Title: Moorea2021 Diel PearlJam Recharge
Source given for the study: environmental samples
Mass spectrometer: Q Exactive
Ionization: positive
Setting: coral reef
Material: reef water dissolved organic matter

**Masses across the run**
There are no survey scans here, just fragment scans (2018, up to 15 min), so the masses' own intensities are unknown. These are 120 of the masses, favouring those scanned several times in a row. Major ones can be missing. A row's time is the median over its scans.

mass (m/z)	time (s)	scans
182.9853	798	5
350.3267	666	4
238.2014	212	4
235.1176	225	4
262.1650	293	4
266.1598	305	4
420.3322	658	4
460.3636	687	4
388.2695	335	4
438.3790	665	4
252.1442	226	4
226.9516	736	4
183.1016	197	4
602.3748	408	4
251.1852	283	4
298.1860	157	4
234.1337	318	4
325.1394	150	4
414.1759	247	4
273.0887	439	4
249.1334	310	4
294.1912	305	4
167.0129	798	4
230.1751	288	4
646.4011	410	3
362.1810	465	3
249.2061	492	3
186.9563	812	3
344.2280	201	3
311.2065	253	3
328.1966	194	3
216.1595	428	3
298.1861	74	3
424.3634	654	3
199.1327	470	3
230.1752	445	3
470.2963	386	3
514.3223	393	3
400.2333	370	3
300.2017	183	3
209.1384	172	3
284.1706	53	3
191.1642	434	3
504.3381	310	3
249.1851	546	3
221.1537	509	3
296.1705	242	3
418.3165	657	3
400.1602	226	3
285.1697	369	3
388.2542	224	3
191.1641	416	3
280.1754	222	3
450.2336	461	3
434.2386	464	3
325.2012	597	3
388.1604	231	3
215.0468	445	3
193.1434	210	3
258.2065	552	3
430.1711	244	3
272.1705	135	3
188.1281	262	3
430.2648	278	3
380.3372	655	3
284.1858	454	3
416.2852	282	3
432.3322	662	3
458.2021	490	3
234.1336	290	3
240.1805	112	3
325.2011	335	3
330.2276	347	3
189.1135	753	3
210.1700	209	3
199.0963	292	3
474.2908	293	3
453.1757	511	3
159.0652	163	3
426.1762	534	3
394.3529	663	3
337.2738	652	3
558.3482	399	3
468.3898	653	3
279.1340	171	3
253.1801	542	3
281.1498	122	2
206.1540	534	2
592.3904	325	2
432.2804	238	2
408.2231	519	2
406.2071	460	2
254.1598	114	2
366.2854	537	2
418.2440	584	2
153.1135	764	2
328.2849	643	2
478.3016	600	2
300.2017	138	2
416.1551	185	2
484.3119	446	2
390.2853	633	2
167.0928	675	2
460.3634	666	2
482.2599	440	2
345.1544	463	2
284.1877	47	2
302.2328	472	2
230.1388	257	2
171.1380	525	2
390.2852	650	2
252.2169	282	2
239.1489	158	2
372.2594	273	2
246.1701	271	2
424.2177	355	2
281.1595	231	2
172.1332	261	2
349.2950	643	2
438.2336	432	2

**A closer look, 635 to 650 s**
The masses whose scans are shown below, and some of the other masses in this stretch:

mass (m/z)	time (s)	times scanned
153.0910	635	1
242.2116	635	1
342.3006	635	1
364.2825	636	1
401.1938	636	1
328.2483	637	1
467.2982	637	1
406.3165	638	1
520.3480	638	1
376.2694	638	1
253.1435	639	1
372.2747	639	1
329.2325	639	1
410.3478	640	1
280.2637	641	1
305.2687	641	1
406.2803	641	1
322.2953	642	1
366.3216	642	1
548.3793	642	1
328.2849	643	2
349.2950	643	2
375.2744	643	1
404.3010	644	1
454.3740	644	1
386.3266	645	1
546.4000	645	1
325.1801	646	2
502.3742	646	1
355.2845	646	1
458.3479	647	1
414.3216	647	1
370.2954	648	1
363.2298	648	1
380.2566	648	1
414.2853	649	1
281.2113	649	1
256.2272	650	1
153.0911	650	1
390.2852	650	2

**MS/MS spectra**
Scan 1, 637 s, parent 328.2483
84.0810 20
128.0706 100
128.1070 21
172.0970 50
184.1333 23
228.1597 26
Likely formula C18H33NO4 ([M+H]+, ion C18H34NO4+). Confidence 0.81.
Peaks: 228.1597: C12H22NO3+ | 184.1333: C10H18NO2+ | 172.0970: C8H14NO3+ | 128.1070: C7H14NO+ | 128.0706: C6H10NO2+ | 84.0810: C5H10N+

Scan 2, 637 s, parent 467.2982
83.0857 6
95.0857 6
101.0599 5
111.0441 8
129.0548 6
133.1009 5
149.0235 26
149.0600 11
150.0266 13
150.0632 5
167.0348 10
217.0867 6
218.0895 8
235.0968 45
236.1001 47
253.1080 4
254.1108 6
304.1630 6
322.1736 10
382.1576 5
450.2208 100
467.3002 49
Tentative composition C24H44NaO7+. This ion alone may not settle the call.

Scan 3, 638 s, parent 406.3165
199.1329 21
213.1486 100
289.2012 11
Likely formula C21H40O6 ([M+NH4]+, ion C21H44NO6+). Confidence 0.72.
Peaks: 289.2012: C15H29O5+ | 213.1486: C12H21O3+ | 199.1329: C11H19O3+

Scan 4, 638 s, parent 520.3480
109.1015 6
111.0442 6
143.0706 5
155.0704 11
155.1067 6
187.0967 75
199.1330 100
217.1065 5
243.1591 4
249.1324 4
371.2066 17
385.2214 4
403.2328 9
Likely formula C26H46O9 ([M+NH4]+, ion C26H50NO9+). Confidence 0.96.
Peaks: 403.2328: C20H35O8+ | 243.1591: C13H23O4+ | 217.1065: C10H17O5+ | 199.1330: C11H19O3+ | 187.0967: C9H15O4+ | 155.1067: C9H15O2+ | 155.0704: C8H11O3+ | 143.0706: C7H11O3+ | 111.0442: C6H7O2+ | 109.1015: C8H13+

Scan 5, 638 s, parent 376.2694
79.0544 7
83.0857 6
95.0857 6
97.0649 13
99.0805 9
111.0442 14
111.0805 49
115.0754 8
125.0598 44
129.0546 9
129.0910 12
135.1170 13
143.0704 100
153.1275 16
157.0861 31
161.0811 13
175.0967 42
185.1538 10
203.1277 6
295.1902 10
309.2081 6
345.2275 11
Likely formula C19H34O6 ([M+NH4]+, ion C19H38NO6+). Confidence 0.98. Class: Fatty Acyls.
Peaks: 345.2275: C18H33O6+ loss of CH5N | 295.1902: C17H27O4+ | 203.1277: C10H19O4+ | 185.1538: C11H21O2+ | 175.0967: C8H15O4+ | 161.0811: C7H13O4+ | 157.0861: C8H13O3+ | 153.1275: C10H17O+ | 143.0704: C7H11O3+ | 135.1170: C10H15+ | 129.0910: C7H13O2+ | 129.0546: C6H9O3+ | 125.0598: C7H9O2+ | 115.0754: C6H11O2+ | 111.0805: C7H11O+ | 111.0442: C6H7O2+ | 99.0805: C6H11O+ | 97.0649: C6H9O+ | 95.0857: C7H11+ | 83.0857: C6H11+ | 79.0544: C6H7+

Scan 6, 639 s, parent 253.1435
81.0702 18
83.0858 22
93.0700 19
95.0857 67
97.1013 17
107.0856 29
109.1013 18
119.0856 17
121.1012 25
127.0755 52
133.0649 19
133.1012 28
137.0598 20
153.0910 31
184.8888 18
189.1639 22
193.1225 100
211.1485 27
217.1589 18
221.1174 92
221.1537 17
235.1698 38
Composition C14H21O4+; not identified further. Confidence 0.92.
Peaks: 221.1174: C13H17O3+ loss of CH4O | 193.1225: C12H17O2+ loss of C2H4O2 | 153.0910: C9H13O2+ | 137.0598: C8H9O2+ | 133.1012: C10H13+ | 133.0649: C9H9O+ | 127.0755: C7H11O2+ | 121.1012: C9H13+ | 119.0856: C9H11+ | 109.1013: C8H13+ | 107.0856: C8H11+ | 97.1013: C7H13+ | 95.0857: C7H11+ | 93.0700: C7H9+ | 83.0858: C6H11+ | 81.0702: C6H9+

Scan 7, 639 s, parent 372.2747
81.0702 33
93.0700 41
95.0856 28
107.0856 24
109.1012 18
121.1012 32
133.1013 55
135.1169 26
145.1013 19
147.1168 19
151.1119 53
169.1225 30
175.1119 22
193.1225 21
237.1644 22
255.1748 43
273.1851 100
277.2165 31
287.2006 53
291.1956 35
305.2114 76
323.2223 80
Likely formula C20H34O5 ([M+NH4]+, ion C20H38NO5+). Confidence 0.99.
Peaks: 323.2223: C19H31O4+ | 305.2114: C19H29O3+ | 291.1956: C18H27O3+ | 287.2006: C19H27O2+ | 277.2165: C18H29O2+ | 273.1851: C18H25O2+ | 255.1748: C18H23O+ | 193.1225: C12H17O2+ | 175.1119: C12H15O+ | 169.1225: C10H17O2+ | 151.1119: C10H15O+ | 147.1168: C11H15+ | 145.1013: C11H13+ | 135.1169: C10H15+ | 133.1013: C10H13+ | 121.1012: C9H13+ | 109.1012: C8H13+ | 107.0856: C8H11+ | 95.0856: C7H11+ | 93.0700: C7H9+ | 81.0702: C6H9+

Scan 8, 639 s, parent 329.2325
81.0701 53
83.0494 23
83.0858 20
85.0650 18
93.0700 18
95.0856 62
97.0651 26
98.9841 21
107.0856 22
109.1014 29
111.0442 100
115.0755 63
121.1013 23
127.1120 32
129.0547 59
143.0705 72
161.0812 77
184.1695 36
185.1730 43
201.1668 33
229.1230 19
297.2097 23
Likely formula C18H32O5 ([M+H]+, ion C18H33O5+). Confidence 0.82.
Peaks: 161.0812: C7H13O4+ | 143.0705: C7H11O3+ | 129.0547: C6H9O3+ | 127.1120: C8H15O+ | 121.1013: C9H13+ | 115.0755: C6H11O2+ | 111.0442: C6H7O2+ | 109.1014: C8H13+ | 107.0856: C8H11+ | 97.0651: C6H9O+ | 95.0856: C7H11+ | 93.0700: C7H9+ | 85.0650: C5H9O+ | 83.0858: C6H11+ | 83.0494: C5H7O+ | 81.0701: C6H9+

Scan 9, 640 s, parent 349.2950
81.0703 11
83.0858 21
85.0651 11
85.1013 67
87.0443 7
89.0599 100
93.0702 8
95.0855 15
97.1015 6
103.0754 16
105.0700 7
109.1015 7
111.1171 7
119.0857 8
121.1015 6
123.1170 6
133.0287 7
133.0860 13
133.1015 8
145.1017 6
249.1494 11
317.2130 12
Likely formula C19H40O5 ([M+H]+, ion C19H41O5+). Confidence 0.97. Class: Organooxygen compounds.
Possible structures for C19H40O5 [M+H]+ (probability): 2-[2-[2-(2-undecoxyethoxy)ethoxy]ethoxy]ethanol, CCCCCCCCCCCOCCOCCOCCOCCO 0.11 | not listed 0.89
Peaks: 145.1017: C11H13+ | 133.1015: C10H13+ | 123.1170: C9H15+ | 121.1015: C9H13+ | 119.0857: C9H11+ | 111.1171: C8H15+ | 109.1015: C8H13+ | 105.0700: C8H9+ | 103.0754: C5H11O2+ | 97.1015: C7H13+ | 95.0855: C7H11+ | 93.0702: C7H9+ | 87.0443: C4H7O2+ | 85.1013: C6H13+ | 85.0651: C5H9O+ | 83.0858: C6H11+ | 81.0703: C6H9+

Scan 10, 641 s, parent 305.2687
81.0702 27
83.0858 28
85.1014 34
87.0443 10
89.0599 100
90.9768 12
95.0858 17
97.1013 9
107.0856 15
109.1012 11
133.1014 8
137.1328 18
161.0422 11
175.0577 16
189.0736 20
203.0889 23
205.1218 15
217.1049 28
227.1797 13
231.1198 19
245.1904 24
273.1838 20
Likely formula C17H36O4 ([M+H]+, ion C17H37O4+). Confidence 0.94. Class: Organooxygen compounds.
Peaks: 137.1328: C10H17+ | 133.1014: C10H13+ | 109.1012: C8H13+ | 107.0856: C8H11+ | 97.1013: C7H13+ | 95.0858: C7H11+ | 87.0443: C4H7O2+ | 85.1014: C6H13+ | 83.0858: C6H11+ | 81.0702: C6H9+

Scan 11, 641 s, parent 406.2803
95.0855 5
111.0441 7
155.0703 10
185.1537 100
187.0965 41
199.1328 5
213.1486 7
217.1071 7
Tentative composition C20H40NO7+. Confidence 0.56.
Peaks: 217.1071: C10H17O5+ | 213.1486: C12H21O3+ | 199.1328: C11H19O3+ | 187.0965: C9H15O4+ | 185.1537: C11H21O2+ | 155.0703: C8H11O3+ | 111.0441: C6H7O2+ | 95.0855: C7H11+

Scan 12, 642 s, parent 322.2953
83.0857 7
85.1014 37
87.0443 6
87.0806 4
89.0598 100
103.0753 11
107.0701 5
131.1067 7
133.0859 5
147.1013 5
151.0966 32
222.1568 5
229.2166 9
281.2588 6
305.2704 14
Comes out with scan 10, and together they fit one molecule, C17H36O4, as [M+H]+ there and [M+NH4]+ here. The ion is then C17H40NO4+.
Possible structures for C17H36O4 [M+NH4]+ (probability): CCCCCCCCCCOCCOCCOCC(C)O (in silico) 0.16 | not listed 0.84
Peaks: 229.2166: C14H29O2+ | 151.0966: C6H15O4+ | 147.1013: C7H15O3+ | 131.1067: C7H15O2+ | 107.0701: C4H11O3+ | 103.0753: C5H11O2+ | 87.0806: C5H11O+ | 87.0443: C4H7O2+ | 85.1014: C6H13+ | 83.0857: C6H11+

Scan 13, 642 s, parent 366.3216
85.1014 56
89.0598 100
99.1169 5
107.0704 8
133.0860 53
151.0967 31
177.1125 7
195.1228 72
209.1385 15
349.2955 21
Appears at about the same time as scan 9, and the two masses fit one molecule, C19H40O5, as [M+H]+ there and [M+NH4]+ here. The ion is then C19H44NO5+.
Possible structures for C19H40O5 [M+NH4]+ (probability): 2-[2-[2-(2-undecoxyethoxy)ethoxy]ethoxy]ethanol, CCCCCCCCCCCOCCOCCOCCOCCO 0.49 | not listed 0.51
Peaks: 349.2955: C19H41O5+ loss of NH3 | 209.1385: C9H21O5+ | 195.1228: C8H19O5+ | 151.0967: C6H15O4+ | 107.0704: C4H11O3+ | 99.1169: C7H15+ | 85.1014: C6H13+

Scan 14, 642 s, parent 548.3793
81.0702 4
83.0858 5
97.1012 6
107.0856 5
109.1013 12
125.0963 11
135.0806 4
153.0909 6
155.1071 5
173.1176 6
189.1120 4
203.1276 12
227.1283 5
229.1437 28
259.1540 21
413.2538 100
Likely formula C28H50O9 ([M+NH4]+, ion C28H54NO9+). Much of the strong signal is not assigned to this ion.

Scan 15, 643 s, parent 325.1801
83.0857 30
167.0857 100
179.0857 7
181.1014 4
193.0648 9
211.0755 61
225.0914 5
Composition C21H25O3+; not identified further. Confidence 0.94.
Peaks: 225.0914: C15H13O2+ | 211.0755: C14H11O2+ | 193.0648: C14H9O+ | 181.1014: C14H13+ | 179.0857: C14H11+ | 167.0857: C13H11+ | 83.0857: C6H11+

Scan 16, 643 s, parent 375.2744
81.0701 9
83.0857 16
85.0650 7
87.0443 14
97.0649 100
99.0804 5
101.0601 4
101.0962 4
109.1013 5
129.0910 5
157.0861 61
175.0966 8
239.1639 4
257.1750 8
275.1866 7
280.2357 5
Tentative composition C20H39O6+. Confidence 0.56.
Possible structures for C20H38O6 [M+H]+ (probability): bis(5-hydroxyhexyl) octanedioate, CC(O)CCCCOC(=O)CCCCCCC(=O)OCCCCC(C)O 0.13 | bis(5-hydroxy-3-methylpentyl) octanedioate, CC(CCO)CCOC(=O)CCCCCCC(=O)OCCC(C)CCO 0.05 | bis(6-hydroxyhexyl) octanedioate, O=C(CCCCCCC(=O)OCCCCCCO)OCCCCCCO 0.04 | bis(5-hydroxy-2-methylpentyl) octanedioate, CC(CCCO)COC(=O)CCCCCCC(=O)OCC(C)CCCO 0.04 | not listed 0.74
Peaks: 275.1866: C14H27O5+ | 257.1750: C14H25O4+ | 175.0966: C8H15O4+ | 157.0861: C8H13O3+ | 129.0910: C7H13O2+ | 109.1013: C8H13+ | 101.0962: C6H13O+ | 101.0601: C5H9O2+ | 99.0804: C6H11O+ | 97.0649: C6H9O+ | 87.0443: C4H7O2+ | 85.0650: C5H9O+ | 83.0857: C6H11+ | 81.0701: C6H9+

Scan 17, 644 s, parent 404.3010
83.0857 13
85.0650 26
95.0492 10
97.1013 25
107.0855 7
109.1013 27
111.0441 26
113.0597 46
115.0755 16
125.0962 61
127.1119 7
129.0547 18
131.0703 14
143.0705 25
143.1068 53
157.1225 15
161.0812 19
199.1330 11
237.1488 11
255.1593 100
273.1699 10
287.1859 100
Tentative composition C21H42NO6+. A better scan would help confirm this. Confidence 0.70.
Peaks: 287.1859: C15H27O5+ | 273.1699: C14H25O5+ | 199.1330: C11H19O3+ | 161.0812: C7H13O4+ | 157.1225: C9H17O2+ | 143.1068: C8H15O2+ | 143.0705: C7H11O3+ | 131.0703: C6H11O3+ | 129.0547: C6H9O3+ | 127.1119: C8H15O+ | 125.0962: C8H13O+ | 115.0755: C6H11O2+ | 113.0597: C6H9O2+ | 111.0441: C6H7O2+ | 109.1013: C8H13+ | 107.0855: C8H11+ | 97.1013: C7H13+ | 95.0492: C6H7O+ | 85.0650: C5H9O+ | 83.0857: C6H11+

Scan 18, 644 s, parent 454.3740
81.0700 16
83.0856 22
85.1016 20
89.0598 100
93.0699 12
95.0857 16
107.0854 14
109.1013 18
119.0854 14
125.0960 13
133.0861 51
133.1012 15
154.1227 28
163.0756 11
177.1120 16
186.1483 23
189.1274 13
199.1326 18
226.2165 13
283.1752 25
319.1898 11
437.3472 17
Tentative composition C23H52NO7+. Confidence 0.57.
Peaks: 437.3472: C23H49O7+ loss of NH3 | 283.1752: C12H27O7+ | 226.2165: C14H28NO+ | 199.1326: C11H19O3+ | 189.1274: C13H17O+ | 186.1483: C10H20NO2+ | 177.1120: C8H17O4+ | 163.0756: C10H11O2+ | 154.1227: C9H16NO+ | 133.1012: C10H13+ | 133.0861: C6H13O3+ | 125.0960: C8H13O+ | 119.0854: C9H11+ | 109.1013: C8H13+ | 107.0854: C8H11+ | 95.0857: C7H11+ | 93.0699: C7H9+ | 89.0598: C4H9O2+ | 85.1016: C6H13+ | 83.0856: C6H11+ | 81.0700: C6H9+

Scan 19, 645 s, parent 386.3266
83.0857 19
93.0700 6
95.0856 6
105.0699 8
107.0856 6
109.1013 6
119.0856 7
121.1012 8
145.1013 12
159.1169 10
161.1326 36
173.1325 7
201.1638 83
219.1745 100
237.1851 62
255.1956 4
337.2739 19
Likely formula C22H40O4 ([M+NH4]+, ion C22H44NO4+). A better scan would help confirm this. Confidence 0.80.
Peaks: 337.2739: C21H37O3+ | 255.1956: C15H27O3+ | 201.1638: C15H21+ | 173.1325: C13H17+ | 161.1326: C12H17+ | 159.1169: C12H15+ | 145.1013: C11H13+ | 121.1012: C9H13+ | 119.0856: C9H11+ | 109.1013: C8H13+ | 107.0856: C8H11+ | 105.0699: C8H9+ | 95.0856: C7H11+ | 93.0700: C7H9+ | 83.0857: C6H11+

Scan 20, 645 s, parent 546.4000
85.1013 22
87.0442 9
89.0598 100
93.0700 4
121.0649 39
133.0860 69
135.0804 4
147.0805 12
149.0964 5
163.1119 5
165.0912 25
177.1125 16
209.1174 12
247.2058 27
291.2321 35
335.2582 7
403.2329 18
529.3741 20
[M+NH4]+ of C29H52O8; a weak lead is CCCCCCCCCc1ccc(OCCOCCOCCOCCOCCOCCOCCO)cc1 or something close to it. Confidence 0.52. Class: Benzene and substituted derivatives.
Possible structures for C29H52O8 [M+NH4]+ (probability): CCCCCCCCCc1ccc(OCCOCCOCCOCCOCCOCCOCCO)cc1 0.22 | CCCCCCC(C)(C)c1ccc(OCCOCCOCCOCCOCCOCCOCCO)cc1 0.18 | not listed 0.60
Peaks: 529.3741: C29H53O8+ loss of NH3 | 403.2329: C20H35O8+ | 291.2321: C19H31O2+ | 247.2058: C17H27O+ | 209.1174: C12H17O3+ | 165.0912: C10H13O2+ | 163.1119: C11H15O+ | 149.0964: C10H13O+ | 147.0805: C10H11O+ | 135.0804: C9H11O+ | 121.0649: C8H9O+ | 93.0700: C7H9+ | 87.0442: C4H7O2+ | 85.1013: C6H13+

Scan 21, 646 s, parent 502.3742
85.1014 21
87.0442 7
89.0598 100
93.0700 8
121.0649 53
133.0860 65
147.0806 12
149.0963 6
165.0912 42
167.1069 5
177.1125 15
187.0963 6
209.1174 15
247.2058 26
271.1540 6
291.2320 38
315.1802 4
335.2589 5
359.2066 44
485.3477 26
Likely formula C27H48O7 ([M+NH4]+, ion C27H52NO7+). Confidence 1.00. Class: Benzene and substituted derivatives.
Possible structures for C27H48O7 [M+NH4]+ (probability): CCCCCCC(C)(C)c1ccc(OCCOCCOCCOCCOCCOCCO)cc1 0.21 | CCCCCCCCCc1ccc(OCCOCCOCCOCCOCCOCCO)cc1 0.14 | not listed 0.65
Peaks: 485.3477: C27H49O7+ loss of NH3 | 359.2066: C18H31O7+ | 315.1802: C16H27O6+ | 271.1540: C14H23O5+ | 247.2058: C17H27O+ | 209.1174: C12H17O3+ | 187.0963: C9H15O4+ | 167.1069: C10H15O2+ | 165.0912: C10H13O2+ | 149.0963: C10H13O+ | 147.0806: C10H11O+ | 121.0649: C8H9O+ | 93.0700: C7H9+ | 87.0442: C4H7O2+ | 85.1014: C6H13+

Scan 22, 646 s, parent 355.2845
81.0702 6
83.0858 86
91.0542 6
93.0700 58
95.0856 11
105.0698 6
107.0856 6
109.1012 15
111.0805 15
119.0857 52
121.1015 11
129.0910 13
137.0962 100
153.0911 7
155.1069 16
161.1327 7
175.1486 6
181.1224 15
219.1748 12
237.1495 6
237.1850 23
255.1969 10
Composition C21H39O4+; not identified further. Confidence 0.99.
Peaks: 237.1850: C15H25O2+ | 181.1224: C11H17O2+ | 175.1486: C13H19+ | 161.1327: C12H17+ | 155.1069: C9H15O2+ | 153.0911: C9H13O2+ | 137.0962: C9H13O+ | 129.0910: C7H13O2+ | 121.1015: C9H13+ | 119.0857: C9H11+ | 111.0805: C7H11O+ | 109.1012: C8H13+ | 107.0856: C8H11+ | 105.0698: C8H9+ | 95.0856: C7H11+ | 93.0700: C7H9+ | 91.0542: C7H7+ | 83.0858: C6H11+ | 81.0702: C6H9+

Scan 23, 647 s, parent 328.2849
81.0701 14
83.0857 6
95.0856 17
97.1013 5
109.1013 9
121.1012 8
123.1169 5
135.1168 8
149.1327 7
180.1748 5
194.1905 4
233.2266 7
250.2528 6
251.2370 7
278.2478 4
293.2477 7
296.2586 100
Composition C19H38NO3+; not identified further. Confidence 1.00.
Peaks: 296.2586: C18H34NO2+ loss of CH4O | 293.2477: C19H33O2+ loss of H2O + NH3 | 278.2478: C18H32NO+ | 251.2370: C17H31O+ loss of C2H7NO2 | 250.2528: C17H32N+ loss of C2H6O3 | 233.2266: C17H29+ | 194.1905: C13H24N+ | 180.1748: C12H22N+ | 149.1327: C11H17+ | 135.1168: C10H15+ | 123.1169: C9H15+ | 121.1012: C9H13+ | 109.1013: C8H13+ | 97.1013: C7H13+ | 95.0856: C7H11+ | 83.0857: C6H11+ | 81.0701: C6H9+

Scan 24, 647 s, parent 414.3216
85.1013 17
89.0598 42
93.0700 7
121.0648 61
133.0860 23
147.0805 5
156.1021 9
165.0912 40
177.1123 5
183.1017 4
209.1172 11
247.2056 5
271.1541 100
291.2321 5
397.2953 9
Composition C23H44NO5+; not identified further. Confidence 1.00.
Peaks: 397.2953: C23H41O5+ loss of NH3 | 271.1541: C14H23O5+ | 209.1172: C12H17O3+ | 183.1017: C10H15O3+ | 165.0912: C10H13O2+ | 156.1021: C8H14NO2+ | 147.0805: C10H11O+ | 121.0648: C8H9O+ | 93.0700: C7H9+ | 85.1013: C6H13+

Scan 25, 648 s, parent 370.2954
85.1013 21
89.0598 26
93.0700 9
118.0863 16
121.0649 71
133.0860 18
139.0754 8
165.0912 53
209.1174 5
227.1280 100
Composition C21H40NO4+; not identified further. Confidence 1.00. Class: Phenol ethers.
Peaks: 227.1280: C12H19O4+ | 165.0912: C10H13O2+ | 139.0754: C8H11O2+ | 121.0649: C8H9O+ | 93.0700: C7H9+ | 85.1013: C6H13+

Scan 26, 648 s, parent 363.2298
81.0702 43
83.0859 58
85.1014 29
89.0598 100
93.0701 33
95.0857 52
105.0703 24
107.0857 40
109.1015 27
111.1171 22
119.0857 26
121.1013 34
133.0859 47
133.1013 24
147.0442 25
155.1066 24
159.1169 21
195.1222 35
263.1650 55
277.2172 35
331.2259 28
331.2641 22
Tentative composition C20H36KO3+. This ion alone may not settle the call. Confidence 0.70.
Peaks: 277.2172: C18H29O2+ | 159.1169: C12H15+ | 155.1066: C9H15O2+ | 133.1013: C10H13+ | 121.1013: C9H13+ | 119.0857: C9H11+ | 111.1171: C8H15+ | 109.1015: C8H13+ | 107.0857: C8H11+ | 105.0703: C8H9+ | 95.0857: C7H11+ | 93.0701: C7H9+ | 85.1014: C6H13+ | 83.0859: C6H11+ | 81.0702: C6H9+

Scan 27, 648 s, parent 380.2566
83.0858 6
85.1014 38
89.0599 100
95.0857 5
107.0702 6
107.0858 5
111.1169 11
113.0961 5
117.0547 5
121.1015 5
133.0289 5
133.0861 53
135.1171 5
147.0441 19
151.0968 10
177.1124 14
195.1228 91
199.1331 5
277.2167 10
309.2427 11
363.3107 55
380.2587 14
Small ions: 151.0968 C6H15O4+, 135.1171 C10H15+, 133.0861 C6H13O3+, 117.0547 C5H9O3+, 113.0961 C7H13O+, 111.1169 C8H15+, 107.0858 C8H11+, 107.0702 C4H11O3+, 89.0599 C4H9O2+, 85.1014 C6H13+, 83.0858 C6H11+. Possible markers: 133.0861 (polyethylene glycol unit), 89.0599 (polyethylene glycol unit).

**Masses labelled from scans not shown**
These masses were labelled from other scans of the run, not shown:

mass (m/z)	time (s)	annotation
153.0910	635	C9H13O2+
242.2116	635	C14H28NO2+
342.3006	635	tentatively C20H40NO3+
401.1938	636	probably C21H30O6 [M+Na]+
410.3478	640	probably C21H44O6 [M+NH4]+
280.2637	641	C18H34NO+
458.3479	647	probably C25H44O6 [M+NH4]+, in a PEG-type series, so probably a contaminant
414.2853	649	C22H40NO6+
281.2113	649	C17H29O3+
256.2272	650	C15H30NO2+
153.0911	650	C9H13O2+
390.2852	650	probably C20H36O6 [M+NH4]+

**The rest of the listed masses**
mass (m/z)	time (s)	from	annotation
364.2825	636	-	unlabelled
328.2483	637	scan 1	probably C18H33NO4 [M+H]+
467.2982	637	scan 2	tentatively C24H44NaO7+
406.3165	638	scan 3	probably C21H40O6 [M+NH4]+
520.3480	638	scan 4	probably C26H46O9 [M+NH4]+
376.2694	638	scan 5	probably C19H34O6 [M+NH4]+
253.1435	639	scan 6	C14H21O4+
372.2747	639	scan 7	probably C20H34O5 [M+NH4]+
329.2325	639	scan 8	probably C18H32O5 [M+H]+
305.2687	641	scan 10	probably C17H36O4 [M+H]+
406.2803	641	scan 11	tentatively C20H40NO7+
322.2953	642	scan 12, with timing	probably [M+NH4]+ of the molecule that gives 305.2687 (C17H36O4)
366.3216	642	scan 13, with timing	probably [M+NH4]+ of the molecule that gives 349.2950 (C19H40O5)
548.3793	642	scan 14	probably C28H50O9 [M+NH4]+ (the spectrum may be mixed)
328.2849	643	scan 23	C19H38NO3+
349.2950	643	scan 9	probably C19H40O5 [M+H]+
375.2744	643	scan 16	tentatively C20H39O6+
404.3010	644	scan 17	tentatively C21H42NO6+
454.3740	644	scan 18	tentatively C23H52NO7+
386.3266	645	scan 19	probably C22H40O4 [M+NH4]+
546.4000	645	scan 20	tentatively CCCCCCCCCc1ccc(OCCOCCOCCOCCOCCOCCOCCO)cc1 or an isomer, C29H52O8 [M+NH4]+, usually a lab contaminant
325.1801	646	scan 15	C21H25O3+
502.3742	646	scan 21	probably C27H48O7 [M+NH4]+, in a PEG-type series, so probably a contaminant
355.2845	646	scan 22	C21H39O4+
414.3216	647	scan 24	C23H44NO5+, in a PEG-type series, so probably a contaminant
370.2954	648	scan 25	C21H40NO4+, in a PEG-type series, so probably a contaminant
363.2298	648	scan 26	tentatively C20H36KO3+
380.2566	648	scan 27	unlabelled

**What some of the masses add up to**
- At 641 s, 2 masses probably come from one molecule, C17H36O4: 305.2687 [M+H]+ and 322.2953 [M+NH4]+.
- At 643 s, 2 masses probably come from one molecule, C19H40O5: 349.2950 [M+H]+ and 366.3216 [M+NH4]+.